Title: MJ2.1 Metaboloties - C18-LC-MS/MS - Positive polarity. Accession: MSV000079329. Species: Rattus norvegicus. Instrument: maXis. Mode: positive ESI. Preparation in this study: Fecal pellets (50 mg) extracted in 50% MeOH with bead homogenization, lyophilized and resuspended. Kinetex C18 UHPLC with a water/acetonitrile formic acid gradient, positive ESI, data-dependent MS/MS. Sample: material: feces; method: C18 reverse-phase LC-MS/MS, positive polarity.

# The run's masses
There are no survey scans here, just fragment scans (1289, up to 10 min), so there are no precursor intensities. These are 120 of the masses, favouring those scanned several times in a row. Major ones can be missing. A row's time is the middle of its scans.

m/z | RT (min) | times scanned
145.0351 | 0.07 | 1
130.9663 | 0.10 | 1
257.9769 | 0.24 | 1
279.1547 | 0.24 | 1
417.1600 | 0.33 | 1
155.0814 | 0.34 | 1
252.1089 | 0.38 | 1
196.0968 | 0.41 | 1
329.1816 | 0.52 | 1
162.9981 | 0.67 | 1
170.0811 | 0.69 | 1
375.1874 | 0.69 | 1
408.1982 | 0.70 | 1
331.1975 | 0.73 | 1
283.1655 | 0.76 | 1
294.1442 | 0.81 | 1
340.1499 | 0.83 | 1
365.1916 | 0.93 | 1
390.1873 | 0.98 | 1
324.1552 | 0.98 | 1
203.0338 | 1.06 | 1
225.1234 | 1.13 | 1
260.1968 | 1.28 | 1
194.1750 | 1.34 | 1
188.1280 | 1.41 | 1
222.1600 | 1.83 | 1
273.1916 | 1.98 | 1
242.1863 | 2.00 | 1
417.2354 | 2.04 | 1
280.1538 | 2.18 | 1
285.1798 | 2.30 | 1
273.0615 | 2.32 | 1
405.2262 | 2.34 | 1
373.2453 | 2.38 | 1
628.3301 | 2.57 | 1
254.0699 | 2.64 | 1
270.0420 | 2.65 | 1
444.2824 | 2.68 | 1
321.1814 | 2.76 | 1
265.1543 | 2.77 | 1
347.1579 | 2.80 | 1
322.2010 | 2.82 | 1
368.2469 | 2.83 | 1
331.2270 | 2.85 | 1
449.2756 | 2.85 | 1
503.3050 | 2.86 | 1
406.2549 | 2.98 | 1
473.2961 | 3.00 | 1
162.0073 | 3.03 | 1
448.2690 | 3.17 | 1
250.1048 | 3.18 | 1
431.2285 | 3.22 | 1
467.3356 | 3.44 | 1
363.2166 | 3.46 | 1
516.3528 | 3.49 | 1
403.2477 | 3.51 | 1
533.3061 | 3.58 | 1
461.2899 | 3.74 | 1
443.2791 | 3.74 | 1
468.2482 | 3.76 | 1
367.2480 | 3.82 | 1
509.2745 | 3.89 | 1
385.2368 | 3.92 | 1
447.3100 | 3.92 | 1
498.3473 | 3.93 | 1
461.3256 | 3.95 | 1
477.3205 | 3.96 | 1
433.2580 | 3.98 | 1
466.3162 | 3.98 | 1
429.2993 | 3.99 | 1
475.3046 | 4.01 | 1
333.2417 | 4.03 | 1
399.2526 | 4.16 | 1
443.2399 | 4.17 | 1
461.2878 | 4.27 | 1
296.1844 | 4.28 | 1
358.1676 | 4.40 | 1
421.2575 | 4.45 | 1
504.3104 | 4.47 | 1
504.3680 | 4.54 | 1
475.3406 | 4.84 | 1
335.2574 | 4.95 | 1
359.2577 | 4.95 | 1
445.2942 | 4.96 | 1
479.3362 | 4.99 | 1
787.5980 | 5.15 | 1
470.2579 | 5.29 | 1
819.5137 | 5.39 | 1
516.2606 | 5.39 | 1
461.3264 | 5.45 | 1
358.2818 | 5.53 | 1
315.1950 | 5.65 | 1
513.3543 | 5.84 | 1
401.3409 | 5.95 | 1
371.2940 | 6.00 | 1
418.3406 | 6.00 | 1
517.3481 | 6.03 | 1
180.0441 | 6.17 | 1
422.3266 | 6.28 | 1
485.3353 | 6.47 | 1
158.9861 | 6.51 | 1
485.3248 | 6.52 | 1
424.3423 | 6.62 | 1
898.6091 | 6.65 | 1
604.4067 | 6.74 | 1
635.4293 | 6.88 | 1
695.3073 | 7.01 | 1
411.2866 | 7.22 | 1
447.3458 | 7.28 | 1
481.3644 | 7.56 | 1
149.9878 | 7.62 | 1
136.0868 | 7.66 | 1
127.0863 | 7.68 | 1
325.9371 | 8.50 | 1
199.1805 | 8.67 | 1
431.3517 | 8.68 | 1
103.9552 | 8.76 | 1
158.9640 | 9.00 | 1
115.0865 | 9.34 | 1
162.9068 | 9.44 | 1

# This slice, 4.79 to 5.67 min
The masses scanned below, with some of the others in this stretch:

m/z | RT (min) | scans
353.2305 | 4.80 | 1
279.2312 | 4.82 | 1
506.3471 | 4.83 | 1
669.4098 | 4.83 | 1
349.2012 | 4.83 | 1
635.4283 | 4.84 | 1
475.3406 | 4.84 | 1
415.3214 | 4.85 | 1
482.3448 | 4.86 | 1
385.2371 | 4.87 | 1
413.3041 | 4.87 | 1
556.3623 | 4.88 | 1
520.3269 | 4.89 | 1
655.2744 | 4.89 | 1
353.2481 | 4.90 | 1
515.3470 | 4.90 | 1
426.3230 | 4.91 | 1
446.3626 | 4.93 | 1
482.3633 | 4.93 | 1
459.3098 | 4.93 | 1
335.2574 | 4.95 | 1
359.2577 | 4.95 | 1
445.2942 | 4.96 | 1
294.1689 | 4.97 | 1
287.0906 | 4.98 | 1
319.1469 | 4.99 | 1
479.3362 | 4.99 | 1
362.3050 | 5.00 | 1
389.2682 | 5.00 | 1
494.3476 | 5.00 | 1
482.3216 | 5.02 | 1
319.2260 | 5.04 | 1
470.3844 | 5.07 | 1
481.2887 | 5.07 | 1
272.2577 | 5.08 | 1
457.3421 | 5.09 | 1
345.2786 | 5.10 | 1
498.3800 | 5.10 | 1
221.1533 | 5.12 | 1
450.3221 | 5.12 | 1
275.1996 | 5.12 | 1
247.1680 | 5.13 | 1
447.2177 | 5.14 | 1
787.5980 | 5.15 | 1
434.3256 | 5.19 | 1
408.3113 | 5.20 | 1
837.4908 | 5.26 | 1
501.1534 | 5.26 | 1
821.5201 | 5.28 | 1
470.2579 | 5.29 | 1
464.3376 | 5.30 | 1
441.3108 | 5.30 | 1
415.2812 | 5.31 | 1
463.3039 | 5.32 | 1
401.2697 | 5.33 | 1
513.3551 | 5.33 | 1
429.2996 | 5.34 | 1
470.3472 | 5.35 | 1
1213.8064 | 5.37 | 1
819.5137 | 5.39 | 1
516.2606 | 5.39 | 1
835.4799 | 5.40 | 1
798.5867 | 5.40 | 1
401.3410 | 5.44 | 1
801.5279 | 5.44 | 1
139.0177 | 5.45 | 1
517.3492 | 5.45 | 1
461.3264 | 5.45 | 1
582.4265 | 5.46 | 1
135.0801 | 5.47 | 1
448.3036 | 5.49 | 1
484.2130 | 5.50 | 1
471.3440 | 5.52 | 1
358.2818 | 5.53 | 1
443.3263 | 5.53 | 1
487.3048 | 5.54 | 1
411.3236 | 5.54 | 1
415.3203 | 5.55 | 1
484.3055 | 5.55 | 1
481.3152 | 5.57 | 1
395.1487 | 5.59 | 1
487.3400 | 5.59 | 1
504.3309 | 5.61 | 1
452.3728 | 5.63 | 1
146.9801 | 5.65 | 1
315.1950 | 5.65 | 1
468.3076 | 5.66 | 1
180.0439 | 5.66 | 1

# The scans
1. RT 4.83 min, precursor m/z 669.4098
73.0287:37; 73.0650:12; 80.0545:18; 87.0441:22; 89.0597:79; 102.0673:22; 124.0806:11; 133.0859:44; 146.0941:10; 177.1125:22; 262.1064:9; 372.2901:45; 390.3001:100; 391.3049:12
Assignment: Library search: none. Ranked ion formulas (unconfirmed): C38H57N2O8+ 0.08. Small ions: 133.0859 C6H13O3+, 89.0597 C4H9O2+, 87.0441 C4H7O2+, 73.0650 C4H9O+, 73.0287 C3H5O2+.

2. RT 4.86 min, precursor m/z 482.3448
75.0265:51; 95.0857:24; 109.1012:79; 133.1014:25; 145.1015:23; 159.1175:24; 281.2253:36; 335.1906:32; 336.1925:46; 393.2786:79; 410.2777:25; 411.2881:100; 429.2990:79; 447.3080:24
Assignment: Likely formula C27H44O6 ([M+NH4]+, ion C27H48NO6+). Confidence 0.97. Class: Steroids and steroid derivatives.
Possible structures for C27H44O6 [M+NH4]+ (probability): CC(CC=CC(CO)C(=O)O)C1CCC2C3C(O)CC4CC(O)CCC4(C)C3CC(O)C12C (11%); not listed (89%)
Fragment ions: 429.2990 C27H41O4+ (loss of 2 H2O + NH3); 411.2881 C27H39O3+; 393.2786 C27H37O2+; 336.1925 C19H28O5+•; 159.1175 C12H15+; 145.1015 C11H13+; 133.1014 C10H13+; 109.1012 C8H13+; 95.0857 C7H11+

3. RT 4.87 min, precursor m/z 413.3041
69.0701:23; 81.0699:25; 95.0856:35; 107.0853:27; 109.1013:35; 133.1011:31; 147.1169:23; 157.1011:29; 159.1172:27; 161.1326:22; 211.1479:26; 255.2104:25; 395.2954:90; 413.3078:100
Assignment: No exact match. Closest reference: 9-acetyl-17-hydroxy-10,14-dimethyl-20-oxahexacyclo[11.9.0.0<2,10>.0<4,9>.0<14, 19>.0<19,21>]docosane, CC(=O)C12CCCCC1CC1C3CC4OC45CC(O)CCC5(C)C3CCC12C ([M+H-H2O]+ 369.2788), shifted by +44.0262 (+C2H4O). 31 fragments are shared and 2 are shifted. Ion formula C27H41O3+. The link is tentative.
Fragment ions: 413.3078 C27H41O3+ precursor; 395.2954 C27H39O2+ (loss of H2O); 211.1479 C16H19+; 161.1326 C12H17+; 159.1172 C12H15+; 157.1011 C12H13+; 147.1169 C11H15+; 133.1011 C10H13+; 109.1013 C8H13+; 107.0853 C8H11+; 95.0856 C7H11+; 81.0699 C6H9+

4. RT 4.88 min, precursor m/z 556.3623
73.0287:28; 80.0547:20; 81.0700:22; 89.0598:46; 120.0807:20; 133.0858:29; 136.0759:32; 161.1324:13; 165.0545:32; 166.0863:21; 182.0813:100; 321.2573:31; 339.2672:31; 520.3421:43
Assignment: Likely formula C33H49NO6 ([M+H]+, ion C33H50NO6+). Confidence 0.88.
Possible structures for C33H49NO6 [M+H]+ (probability): Tyr-CDCA, CC(CCC(=O)NC(Cc1ccc(O)cc1)C(=O)O)C1CCC2C3C(O)CC4CC(O)CCC4(C)C3CCC12C (5%); Tyr-DCA, CC(CCC(=O)NC(Cc1ccc(O)cc1)C(=O)O)C1CCC2C3CCC4CC(O)CCC4(C)C3CC(O)C12C (5%); not listed (90%)
Fragment ions: 520.3421 C33H46NO4+ (loss of 2 H2O); 339.2672 C24H35O+; 321.2573 C24H33+; 182.0813 C9H12NO3+; 166.0863 C9H12NO2+; 165.0545 C9H9O3+; 161.1324 C12H17+; 136.0759 C8H10NO+; 120.0807 C8H10N+; 81.0700 C6H9+; 73.0287 C3H5O2+

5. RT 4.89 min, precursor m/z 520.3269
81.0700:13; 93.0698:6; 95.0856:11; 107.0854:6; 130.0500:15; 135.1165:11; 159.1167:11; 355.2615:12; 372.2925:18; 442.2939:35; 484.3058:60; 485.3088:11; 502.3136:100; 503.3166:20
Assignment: Best ion formula, uncertain: C29H46NO7+. Confidence 0.59.
Possible structures for C29H45NO7 [M+H]+ (probability): COC(=O)CCC(C)C1CCC2C3C(=NO)CC4CC(OC(C)=O)CCC4(C)C3CC(OC(C)=O)C12C (7%); CC(CCC(=O)O)C1CCC2C3C(=O)CC4CC(NC(CCC(=O)O)C(=O)O)CCC4(C)C3CCC12C (in silico) (6%); not listed (87%)
Fragment ions: 502.3136 C29H44NO6+ (loss of H2O); 484.3058 C29H42NO5+ (loss of 2 H2O); 442.2939 C27H40NO4+ (loss of C2H6O3); 355.2615 C24H35O2+; 159.1167 C12H15+; 135.1165 C10H15+; 130.0500 C5H8NO3+; 107.0854 C8H11+; 95.0856 C7H11+; 93.0698 C7H9+; 81.0700 C6H9+

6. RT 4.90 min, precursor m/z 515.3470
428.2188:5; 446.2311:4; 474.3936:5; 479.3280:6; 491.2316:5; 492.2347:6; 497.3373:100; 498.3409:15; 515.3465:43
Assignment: Best ion formula, uncertain: C30H47N2O5+. Confidence 0.89.
Fragment ions: 515.3465 C30H47N2O5+ precursor; 497.3373 C30H45N2O4+ (loss of H2O); 479.3280 C30H43N2O3+ (loss of 2 H2O)

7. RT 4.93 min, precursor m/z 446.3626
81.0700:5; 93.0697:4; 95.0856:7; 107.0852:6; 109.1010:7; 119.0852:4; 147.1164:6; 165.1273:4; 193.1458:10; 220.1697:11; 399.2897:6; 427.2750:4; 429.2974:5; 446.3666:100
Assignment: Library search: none. Ranked ion formulas (unconfirmed): C28H48NO3+ 0.62. If right, neutral C28H47NO3, [M+H]+. Assuming C28H48NO3+: assigned product ions: 220.1697 C14H22NO+, 165.1273 C11H17O+, 147.1164 C11H15+, 119.0852 C9H11+, 109.1010 C8H13+, 107.0852 C8H11+, 95.0856 C7H11+, 93.0697 C7H9+, 81.0700 C6H9+.

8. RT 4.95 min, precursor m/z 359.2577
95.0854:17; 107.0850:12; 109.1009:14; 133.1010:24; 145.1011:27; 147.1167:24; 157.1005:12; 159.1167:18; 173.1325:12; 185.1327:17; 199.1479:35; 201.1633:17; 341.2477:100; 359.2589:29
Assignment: Level 3: related to the [M+H-2H2O]+ ion of Muricholic acid, CC(CCC(=O)O)C1CCC2C3C(O)C(O)C4CC(O)CCC4(C)C3CCC12C, with -CH2 (-14.0157 Da). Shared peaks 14, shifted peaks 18. That gives C23H35O3+. The formula is firmer than the structure.
Fragment ions: 359.2589 C23H35O3+ precursor; 341.2477 C23H33O2+ (loss of H2O); 201.1633 C15H21+; 199.1479 C15H19+; 185.1327 C14H17+; 173.1325 C13H17+; 159.1167 C12H15+; 157.1005 C12H13+; 147.1167 C11H15+; 145.1011 C11H13+; 133.1010 C10H13+; 109.1009 C8H13+; 107.0850 C8H11+; 95.0854 C7H11+

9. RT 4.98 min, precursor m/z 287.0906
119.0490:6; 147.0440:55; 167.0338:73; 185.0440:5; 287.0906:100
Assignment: The ion is C16H15O5+. Confidence 1.00. Class: Flavonoids.
Fragment ions: 287.0906 C16H15O5+ precursor; 185.0440 C8H9O5+; 167.0338 C8H7O4+; 147.0440 C9H7O2+; 119.0490 C8H7O+

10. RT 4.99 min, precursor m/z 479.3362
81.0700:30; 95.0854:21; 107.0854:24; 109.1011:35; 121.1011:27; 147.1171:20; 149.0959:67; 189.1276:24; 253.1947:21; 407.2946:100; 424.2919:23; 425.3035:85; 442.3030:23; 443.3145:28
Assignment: Likely formula C28H46O6 ([M+H]+, ion C28H47O6+). Confidence 0.82. Class: Steroids and steroid derivatives.
Fragment ions: 443.3145 C28H43O4+ (loss of 2 H2O); 425.3035 C28H41O3+ (loss of 3 H2O); 407.2946 C28H39O2+; 253.1947 C19H25+; 189.1276 C13H17O+; 149.0959 C10H13O+; 147.1171 C11H15+; 121.1011 C9H13+; 109.1011 C8H13+; 107.0854 C8H11+; 95.0854 C7H11+; 81.0700 C6H9+

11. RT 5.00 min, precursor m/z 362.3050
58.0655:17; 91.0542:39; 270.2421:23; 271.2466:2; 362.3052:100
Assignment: The ion is C23H40NO2+. Confidence 1.00.
Fragment ions: 362.3052 C23H40NO2+ precursor; 270.2421 C16H32NO2+ (loss of C7H8); 91.0542 C7H7+; 58.0655 C3H8N+

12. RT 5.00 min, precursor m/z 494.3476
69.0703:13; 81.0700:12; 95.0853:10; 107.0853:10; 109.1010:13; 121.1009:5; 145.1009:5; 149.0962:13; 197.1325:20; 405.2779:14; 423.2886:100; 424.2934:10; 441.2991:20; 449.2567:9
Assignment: Likely formula C28H44O6 ([M+NH4]+, ion C28H48NO6+). Confidence 0.93.
Fragment ions: 441.2991 C28H41O4+ (loss of 2 H2O + NH3); 423.2886 C28H39O3+; 405.2779 C28H37O2+; 197.1325 C15H17+; 149.0962 C10H13O+; 145.1009 C11H13+; 121.1009 C9H13+; 109.1010 C8H13+; 107.0853 C8H11+; 95.0853 C7H11+; 81.0700 C6H9+; 69.0703 C5H9+

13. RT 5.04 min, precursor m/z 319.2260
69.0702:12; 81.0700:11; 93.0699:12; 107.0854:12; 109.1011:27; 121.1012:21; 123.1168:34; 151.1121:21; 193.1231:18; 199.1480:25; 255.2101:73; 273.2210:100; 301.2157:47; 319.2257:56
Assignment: Level 3: related to the [M+H-H2O]+ ion of 7-hydroxy-1,4a-dimethyl-9-oxo-7-propan-2-yl-2,3,4,4b,5,6,10,10a-octahydrophenanthrene-1-carboxylic acid, CC(C)C1(O)C=C2C(=O)CC3C(C)(C(=O)O)CCCC3(C)C2CC1, with +H2 (+2.0157 Da). (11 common, 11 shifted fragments) That gives C20H31O3+. The formula is firmer than the structure.
Fragment ions: 319.2257 C20H31O3+ precursor; 301.2157 C20H29O2+ (loss of H2O); 273.2210 C19H29O+ (loss of CH2O2); 255.2101 C19H27+ (loss of CH2O2 + H2O); 199.1480 C15H19+; 151.1121 C10H15O+; 123.1168 C9H15+; 121.1012 C9H13+; 109.1011 C8H13+; 107.0854 C8H11+; 93.0699 C7H9+; 81.0700 C6H9+

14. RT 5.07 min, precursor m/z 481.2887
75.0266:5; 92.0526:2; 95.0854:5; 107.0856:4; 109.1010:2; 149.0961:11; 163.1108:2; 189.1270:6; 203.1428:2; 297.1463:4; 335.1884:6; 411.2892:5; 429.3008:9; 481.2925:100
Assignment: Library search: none. No formula scored well. Small ions: 149.0961 C10H13O+, 109.1010 C8H13+, 107.0856 C8H11+, 95.0854 C7H11+.

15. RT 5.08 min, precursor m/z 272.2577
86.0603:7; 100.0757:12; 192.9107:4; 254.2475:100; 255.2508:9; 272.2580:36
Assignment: Likely formula C16H33NO2 ([M+H]+, ion C16H34NO2+). Confidence 0.80.
Possible structures for C16H33NO2 [M+H]+ (probability): CCCCCCCCCCCCN1CCOC(O)C1 (in silico) (11%); not listed (89%)
Fragment ions: 272.2580 C16H34NO2+ precursor; 254.2475 C16H32NO+ (loss of H2O); 100.0757 C5H10NO+; 86.0603 C4H8NO+

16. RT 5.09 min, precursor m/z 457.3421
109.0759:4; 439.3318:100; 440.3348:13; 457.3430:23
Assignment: Likely formula C28H44N2O3 ([M+H]+, ion C28H45N2O3+). Confidence 0.91.
Fragment ions: 457.3430 C28H45N2O3+ precursor; 439.3318 C28H43N2O2+ (loss of H2O); 109.0759 C6H9N2+

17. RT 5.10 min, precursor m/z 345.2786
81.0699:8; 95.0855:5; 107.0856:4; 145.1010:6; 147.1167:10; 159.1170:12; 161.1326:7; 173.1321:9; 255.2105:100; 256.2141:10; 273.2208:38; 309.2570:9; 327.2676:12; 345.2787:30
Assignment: The ion is C23H37O2+. Confidence 0.99. Class: Steroids and steroid derivatives.
Fragment ions: 345.2787 C23H37O2+ precursor; 327.2676 C23H35O+ (loss of H2O); 309.2570 C23H33+ (loss of 2 H2O); 273.2208 C19H29O+ (loss of C4H8O); 255.2105 C19H27+ (loss of C4H10O2); 173.1321 C13H17+; 161.1326 C12H17+; 159.1170 C12H15+; 147.1167 C11H15+; 145.1010 C11H13+; 107.0856 C8H11+; 95.0855 C7H11+; 81.0699 C6H9+

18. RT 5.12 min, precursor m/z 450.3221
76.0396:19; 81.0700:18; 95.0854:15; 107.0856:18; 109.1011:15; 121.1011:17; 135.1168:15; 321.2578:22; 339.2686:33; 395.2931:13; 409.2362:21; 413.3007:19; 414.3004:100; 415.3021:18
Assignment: Glycoursodeoxycholic acid, CC(CCC(=O)NCC(=O)O)C1CCC2C3C(O)CC4CC(O)CCC4(C)C3CCC12C or a close isomer (C26H43NO5, [M+H]+). Confidence 0.93.
Fragment ions: 414.3004 C26H40NO3+ (loss of 2 H2O); 339.2686 C24H35O+; 321.2578 C24H33+; 135.1168 C10H15+; 121.1011 C9H13+; 109.1011 C8H13+; 107.0856 C8H11+; 95.0854 C7H11+; 81.0700 C6H9+; 76.0396 C2H6NO2+

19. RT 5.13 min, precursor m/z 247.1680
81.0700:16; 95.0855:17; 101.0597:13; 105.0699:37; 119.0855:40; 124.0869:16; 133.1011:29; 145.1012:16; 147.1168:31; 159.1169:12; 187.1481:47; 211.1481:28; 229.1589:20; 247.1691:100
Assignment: The ion is C16H23O2+. Confidence 1.00.
Fragment ions: 247.1691 C16H23O2+ precursor; 229.1589 C16H21O+ (loss of H2O); 211.1481 C16H19+ (loss of 2 H2O); 187.1481 C14H19+ (loss of C2H4O2); 159.1169 C12H15+ (loss of C4H8O2); 147.1168 C11H15+; 145.1012 C11H13+; 133.1011 C10H13+; 119.0855 C9H11+; 105.0699 C8H9+; 101.0597 C5H9O2+; 95.0855 C7H11+; 81.0700 C6H9+

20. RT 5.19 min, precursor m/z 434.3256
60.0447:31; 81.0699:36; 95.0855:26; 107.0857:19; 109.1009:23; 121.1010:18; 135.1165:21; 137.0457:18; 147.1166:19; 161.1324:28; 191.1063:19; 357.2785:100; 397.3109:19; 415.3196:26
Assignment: Best ion formula, uncertain: C26H44NO4+. Confidence 0.53.
Possible structures (probability): CC(=O)OC1CCC2(C)C(=CCC3C2CCC2(C)C(C(C)CCC(=O)O)CCC32)C1 as [M+NH4]+ (10%); CC(=O)NC1CC2CC(O)CCC2(C)C2CCC3(C)C(C(C)CCC(=O)O)CCC3C12 as [M+H]+ (4%); not listed (86%)
Fragment ions: 357.2785 C24H37O2+ (loss of C2H7NO2); 191.1063 C12H15O2+; 161.1324 C12H17+; 147.1166 C11H15+; 135.1165 C10H15+; 121.1010 C9H13+; 109.1009 C8H13+; 107.0857 C8H11+; 95.0855 C7H11+; 81.0699 C6H9+; 60.0447 C2H6NO+

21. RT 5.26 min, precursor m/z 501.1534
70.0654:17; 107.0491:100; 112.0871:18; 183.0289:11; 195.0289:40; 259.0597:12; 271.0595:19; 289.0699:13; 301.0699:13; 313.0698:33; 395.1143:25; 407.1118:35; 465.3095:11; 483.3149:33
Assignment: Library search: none. No formula scored well. Small ions: 107.0491 C7H7O+, 70.0654 C4H8N+.

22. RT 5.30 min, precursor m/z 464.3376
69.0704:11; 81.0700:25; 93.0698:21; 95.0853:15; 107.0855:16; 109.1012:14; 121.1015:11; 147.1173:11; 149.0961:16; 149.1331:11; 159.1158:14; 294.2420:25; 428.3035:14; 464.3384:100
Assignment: The ion is C27H46NO5+. Confidence 0.91.
Fragment ions: 464.3384 C27H46NO5+ precursor; 294.2420 C18H32NO2+; 149.1331 C11H17+; 149.0961 C10H13O+; 147.1173 C11H15+; 121.1015 C9H13+; 109.1012 C8H13+; 107.0855 C8H11+; 95.0853 C7H11+; 93.0698 C7H9+; 81.0700 C6H9+; 69.0704 C5H9+

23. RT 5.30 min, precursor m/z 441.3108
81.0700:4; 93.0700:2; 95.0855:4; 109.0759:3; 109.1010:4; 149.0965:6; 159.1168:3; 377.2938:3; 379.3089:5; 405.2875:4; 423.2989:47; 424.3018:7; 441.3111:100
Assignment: Level 4: C27H40N2O3 | [M+H]+.
Fragment ions: 441.3111 C27H41N2O3+ precursor; 423.2989 C27H39N2O2+ (loss of H2O); 377.2938 C26H37N2+ (loss of CH2O2 + H2O); 159.1168 C12H15+; 149.0965 C10H13O+; 109.1010 C8H13+; 109.0759 C6H9N2+; 95.0855 C7H11+; 93.0700 C7H9+; 81.0700 C6H9+

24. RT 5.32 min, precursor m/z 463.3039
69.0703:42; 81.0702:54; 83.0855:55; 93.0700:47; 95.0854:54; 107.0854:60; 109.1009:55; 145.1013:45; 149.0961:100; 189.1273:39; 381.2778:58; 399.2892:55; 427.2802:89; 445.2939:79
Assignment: Best ion formula, uncertain: C27H43O6+. Confidence 0.80.
Fragment ions: 445.2939 C27H41O5+ (loss of H2O); 399.2892 C26H39O3+ (loss of CH2O2 + H2O); 381.2778 C26H37O2+; 189.1273 C13H17O+; 149.0961 C10H13O+; 145.1013 C11H13+; 109.1009 C8H13+; 107.0854 C8H11+; 95.0854 C7H11+; 93.0700 C7H9+; 83.0855 C6H11+; 81.0702 C6H9+; 69.0703 C5H9+

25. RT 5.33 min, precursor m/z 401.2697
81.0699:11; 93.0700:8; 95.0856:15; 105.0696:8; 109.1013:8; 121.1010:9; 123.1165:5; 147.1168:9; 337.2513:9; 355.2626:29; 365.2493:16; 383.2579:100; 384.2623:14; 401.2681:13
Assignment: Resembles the [M+H]+ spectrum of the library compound (COC(=O)CCC(C)C1CCC2C3CC(=O)C4CC(O)CCC4(C)C3CCC12C, m/z 405.2999); the precursor differs by -H4. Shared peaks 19, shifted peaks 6. So [M+H]+ of C25H36O4. The formula is firmer than the structure.
Fragment ions: 401.2681 C25H37O4+ precursor; 365.2493 C25H33O2+ (loss of 2 H2O); 147.1168 C11H15+; 121.1010 C9H13+; 109.1013 C8H13+; 105.0696 C8H9+; 95.0856 C7H11+; 93.0700 C7H9+; 81.0699 C6H9+

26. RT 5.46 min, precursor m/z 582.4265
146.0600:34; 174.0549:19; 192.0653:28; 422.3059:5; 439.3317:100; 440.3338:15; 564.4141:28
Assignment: Best ion formula, uncertain: C35H56N3O4+. Confidence 0.51.
Fragment ions: 564.4141 C35H54N3O3+ (loss of H2O); 439.3317 C28H43N2O2+; 422.3059 C28H40NO2+; 192.0653 C10H10NO3+; 174.0549 C10H8NO2+; 146.0600 C9H8NO+

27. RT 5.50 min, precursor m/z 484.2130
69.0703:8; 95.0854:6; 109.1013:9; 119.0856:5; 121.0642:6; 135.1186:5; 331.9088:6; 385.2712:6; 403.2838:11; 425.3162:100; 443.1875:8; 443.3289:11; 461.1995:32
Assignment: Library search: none. No formula scored well. Small ions: 119.0856 C9H11+, 109.1013 C8H13+, 95.0854 C7H11+, 69.0703 C5H9+.

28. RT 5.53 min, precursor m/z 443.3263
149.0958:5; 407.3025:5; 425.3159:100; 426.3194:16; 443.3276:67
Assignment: Formula only (level 4): ion C27H43N2O3+; adduct uncertain.
Fragment ions: 443.3276 C27H43N2O3+ precursor; 425.3159 C27H41N2O2+ (loss of H2O); 149.0958 C10H13O+

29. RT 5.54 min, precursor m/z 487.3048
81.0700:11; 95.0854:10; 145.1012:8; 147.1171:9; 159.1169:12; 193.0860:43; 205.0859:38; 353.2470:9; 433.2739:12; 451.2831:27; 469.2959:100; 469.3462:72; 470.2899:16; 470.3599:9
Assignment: The ion is C29H43O6+. Confidence 0.99.
Possible structures for C29H42O6 [M+H]+ (probability): Kendomycin, CC1=CC(C)CCC2OC(C3=C(O)C(=O)C(C)=C4OC(O)(C=C43)C(C)CC(C)C1)C(C)C(O)C2C (12%); not listed (88%)
Fragment ions: 469.2959 C29H41O5+ (loss of H2O); 451.2831 C29H39O4+ (loss of 2 H2O); 433.2739 C29H37O3+ (loss of 3 H2O); 353.2470 C24H33O2+; 205.0859 C12H13O3+; 193.0860 C11H13O3+; 159.1169 C12H15+; 147.1171 C11H15+; 145.1012 C11H13+; 95.0854 C7H11+; 81.0700 C6H9+

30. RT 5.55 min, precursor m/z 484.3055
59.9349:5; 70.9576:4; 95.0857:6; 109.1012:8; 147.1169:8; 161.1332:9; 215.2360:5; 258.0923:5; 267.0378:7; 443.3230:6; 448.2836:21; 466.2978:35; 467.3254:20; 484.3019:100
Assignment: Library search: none. No formula scored well. Neutral losses: 2 H2O to 448.2836. Small ions: 161.1332 C12H17+, 147.1169 C11H15+, 109.1012 C8H13+, 95.0857 C7H11+.

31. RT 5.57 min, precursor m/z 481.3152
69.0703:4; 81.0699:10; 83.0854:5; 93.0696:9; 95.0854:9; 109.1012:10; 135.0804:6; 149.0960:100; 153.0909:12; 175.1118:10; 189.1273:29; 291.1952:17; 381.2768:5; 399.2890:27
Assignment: The ion is C27H45O7+. Confidence 0.96.
Fragment ions: 399.2890 C26H39O3+; 381.2768 C26H37O2+; 291.1952 C18H27O3+; 189.1273 C13H17O+; 175.1118 C12H15O+; 153.0909 C9H13O2+; 149.0960 C10H13O+; 135.0804 C9H11O+; 109.1012 C8H13+; 95.0854 C7H11+; 93.0696 C7H9+; 83.0854 C6H11+; 81.0699 C6H9+; 69.0703 C5H9+

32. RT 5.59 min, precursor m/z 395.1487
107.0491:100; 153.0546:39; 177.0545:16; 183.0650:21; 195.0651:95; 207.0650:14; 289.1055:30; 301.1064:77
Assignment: The ion is C23H23O6+. Confidence 1.00.
Fragment ions: 301.1064 C17H17O5+ (loss of C6H6O); 207.0650 C11H11O4+; 195.0651 C10H11O4+; 183.0650 C9H11O4+; 177.0545 C10H9O3+; 153.0546 C8H9O3+; 107.0491 C7H7O+

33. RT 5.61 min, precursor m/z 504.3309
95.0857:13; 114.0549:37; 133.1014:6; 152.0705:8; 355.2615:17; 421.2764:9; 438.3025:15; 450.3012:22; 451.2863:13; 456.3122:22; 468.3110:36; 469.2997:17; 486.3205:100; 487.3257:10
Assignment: The ion is C29H46NO6+. Confidence 0.99.
Fragment ions: 486.3205 C29H44NO5+ (loss of H2O); 468.3110 C29H42NO4+ (loss of 2 H2O); 456.3122 C28H42NO4+ (loss of CH4O2); 451.2863 C29H39O4+ (loss of 2 H2O + NH3); 450.3012 C29H40NO3+ (loss of 3 H2O); 438.3025 C28H40NO3+; 355.2615 C24H35O2+; 152.0705 C8H10NO2+; 133.1014 C10H13+; 114.0549 C5H8NO2+; 95.0857 C7H11+

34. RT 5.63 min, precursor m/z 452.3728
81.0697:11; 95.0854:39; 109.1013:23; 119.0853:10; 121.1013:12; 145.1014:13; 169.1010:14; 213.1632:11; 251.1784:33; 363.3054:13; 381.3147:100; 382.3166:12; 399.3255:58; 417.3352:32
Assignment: Likely formula C27H46O4 ([M+NH4]+, ion C27H50NO4+). Confidence 0.88.
Possible structures for C27H46O4 [M+NH4]+ (probability): CC(CO)CCCC(C)C1CCC2C3C(O)C=C4CC(O)CCC4(C)C3CC(O)C12C (8%); 5-Cholestene-3beta,7alpha,12alpha,25-tetrol, CC(CCCC(C)(C)O)C1CCC2C3C(O)C=C4CC(O)CCC4(C)C3CC(O)C12C (5%); not listed (87%)
Fragment ions: 417.3352 C27H45O3+ (loss of H2O + NH3); 399.3255 C27H43O2+ (loss of 2 H2O + NH3); 381.3147 C27H41O+; 363.3054 C27H39+; 213.1632 C16H21+; 169.1010 C13H13+; 145.1014 C11H13+; 121.1013 C9H13+; 119.0853 C9H11+; 109.1013 C8H13+; 95.0854 C7H11+; 81.0697 C6H9+

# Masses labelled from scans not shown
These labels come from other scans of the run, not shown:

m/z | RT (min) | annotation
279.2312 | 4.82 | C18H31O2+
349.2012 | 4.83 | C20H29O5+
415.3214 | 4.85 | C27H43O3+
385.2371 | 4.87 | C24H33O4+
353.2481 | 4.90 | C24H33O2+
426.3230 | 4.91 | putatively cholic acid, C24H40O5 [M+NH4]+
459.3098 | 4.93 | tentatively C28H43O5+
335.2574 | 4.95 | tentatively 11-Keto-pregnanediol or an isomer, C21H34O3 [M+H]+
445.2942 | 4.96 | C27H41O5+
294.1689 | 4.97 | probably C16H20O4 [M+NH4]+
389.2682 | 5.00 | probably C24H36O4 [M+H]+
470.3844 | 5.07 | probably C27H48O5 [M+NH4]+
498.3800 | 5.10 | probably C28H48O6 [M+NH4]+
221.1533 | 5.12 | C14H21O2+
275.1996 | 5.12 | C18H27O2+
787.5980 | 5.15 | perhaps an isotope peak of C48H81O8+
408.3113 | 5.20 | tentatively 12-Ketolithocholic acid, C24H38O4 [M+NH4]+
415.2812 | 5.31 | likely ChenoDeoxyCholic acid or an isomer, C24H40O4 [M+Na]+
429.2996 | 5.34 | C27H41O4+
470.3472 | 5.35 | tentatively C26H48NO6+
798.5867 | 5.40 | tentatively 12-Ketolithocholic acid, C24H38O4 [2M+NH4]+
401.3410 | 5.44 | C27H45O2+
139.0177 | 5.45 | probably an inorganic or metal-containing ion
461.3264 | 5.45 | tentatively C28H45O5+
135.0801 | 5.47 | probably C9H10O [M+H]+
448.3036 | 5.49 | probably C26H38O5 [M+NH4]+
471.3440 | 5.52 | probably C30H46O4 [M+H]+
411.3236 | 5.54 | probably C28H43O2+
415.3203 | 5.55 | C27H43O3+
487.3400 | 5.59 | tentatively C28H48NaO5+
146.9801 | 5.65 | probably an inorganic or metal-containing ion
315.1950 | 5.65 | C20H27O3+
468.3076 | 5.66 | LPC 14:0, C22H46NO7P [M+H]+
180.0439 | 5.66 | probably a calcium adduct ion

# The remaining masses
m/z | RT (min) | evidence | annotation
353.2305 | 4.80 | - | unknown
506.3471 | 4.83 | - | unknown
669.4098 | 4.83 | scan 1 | unknown
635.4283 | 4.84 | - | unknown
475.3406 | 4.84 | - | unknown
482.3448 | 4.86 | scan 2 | probably C27H44O6 [M+NH4]+
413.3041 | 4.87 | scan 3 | C27H41O3+
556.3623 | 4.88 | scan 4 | probably C33H49NO6 [M+H]+
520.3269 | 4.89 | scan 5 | tentatively C29H46NO7+
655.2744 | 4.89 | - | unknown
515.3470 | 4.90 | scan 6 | tentatively C30H47N2O5+
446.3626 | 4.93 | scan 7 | unknown
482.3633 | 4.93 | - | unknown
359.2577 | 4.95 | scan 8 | C23H35O3+
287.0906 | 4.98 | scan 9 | C16H15O5+
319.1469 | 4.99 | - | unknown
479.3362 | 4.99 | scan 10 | probably C28H46O6 [M+H]+
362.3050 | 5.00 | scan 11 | C23H40NO2+
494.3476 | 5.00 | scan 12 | probably C28H44O6 [M+NH4]+
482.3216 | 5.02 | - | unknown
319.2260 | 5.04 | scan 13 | C20H31O3+
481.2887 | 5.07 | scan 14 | unknown
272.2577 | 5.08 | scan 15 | probably C16H33NO2 [M+H]+
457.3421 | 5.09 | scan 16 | probably C28H44N2O3 [M+H]+
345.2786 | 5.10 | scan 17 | C23H37O2+
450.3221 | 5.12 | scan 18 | Glycoursodeoxycholic acid or an isomer, C26H43NO5 [M+H]+
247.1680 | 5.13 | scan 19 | C16H23O2+
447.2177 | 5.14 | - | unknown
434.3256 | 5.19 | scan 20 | tentatively C26H44NO4+
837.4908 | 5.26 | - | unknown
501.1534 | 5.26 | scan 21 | unknown
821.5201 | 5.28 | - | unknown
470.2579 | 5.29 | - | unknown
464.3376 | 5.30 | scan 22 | C27H46NO5+
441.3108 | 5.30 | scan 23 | probably C27H40N2O3 [M+H]+
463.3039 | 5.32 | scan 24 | tentatively C27H43O6+
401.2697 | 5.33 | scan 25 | probably C25H36O4 [M+H]+
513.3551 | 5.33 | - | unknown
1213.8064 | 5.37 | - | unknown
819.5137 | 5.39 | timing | probably [2M+K]+ of the molecule that gives 798.5867 (tentatively 12-Ketolithocholic acid)
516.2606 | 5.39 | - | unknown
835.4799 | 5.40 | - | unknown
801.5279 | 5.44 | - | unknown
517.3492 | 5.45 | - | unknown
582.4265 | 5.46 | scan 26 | tentatively C35H56N3O4+
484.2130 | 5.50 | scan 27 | unknown
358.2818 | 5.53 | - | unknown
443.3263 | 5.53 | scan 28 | C27H43N2O3+
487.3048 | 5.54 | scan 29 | C29H43O6+
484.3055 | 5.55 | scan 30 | unknown
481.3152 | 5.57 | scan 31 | C27H45O7+
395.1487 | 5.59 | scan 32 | C23H23O6+
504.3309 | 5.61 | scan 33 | C29H46NO6+
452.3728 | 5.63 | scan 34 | probably C27H46O4 [M+NH4]+

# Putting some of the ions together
- At 5.40 min, 2 masses probably come from one molecule, tentatively 12-Ketolithocholic acid (C24H38O4): 798.5867 [2M+NH4]+ and 819.5137 [2M+K]+.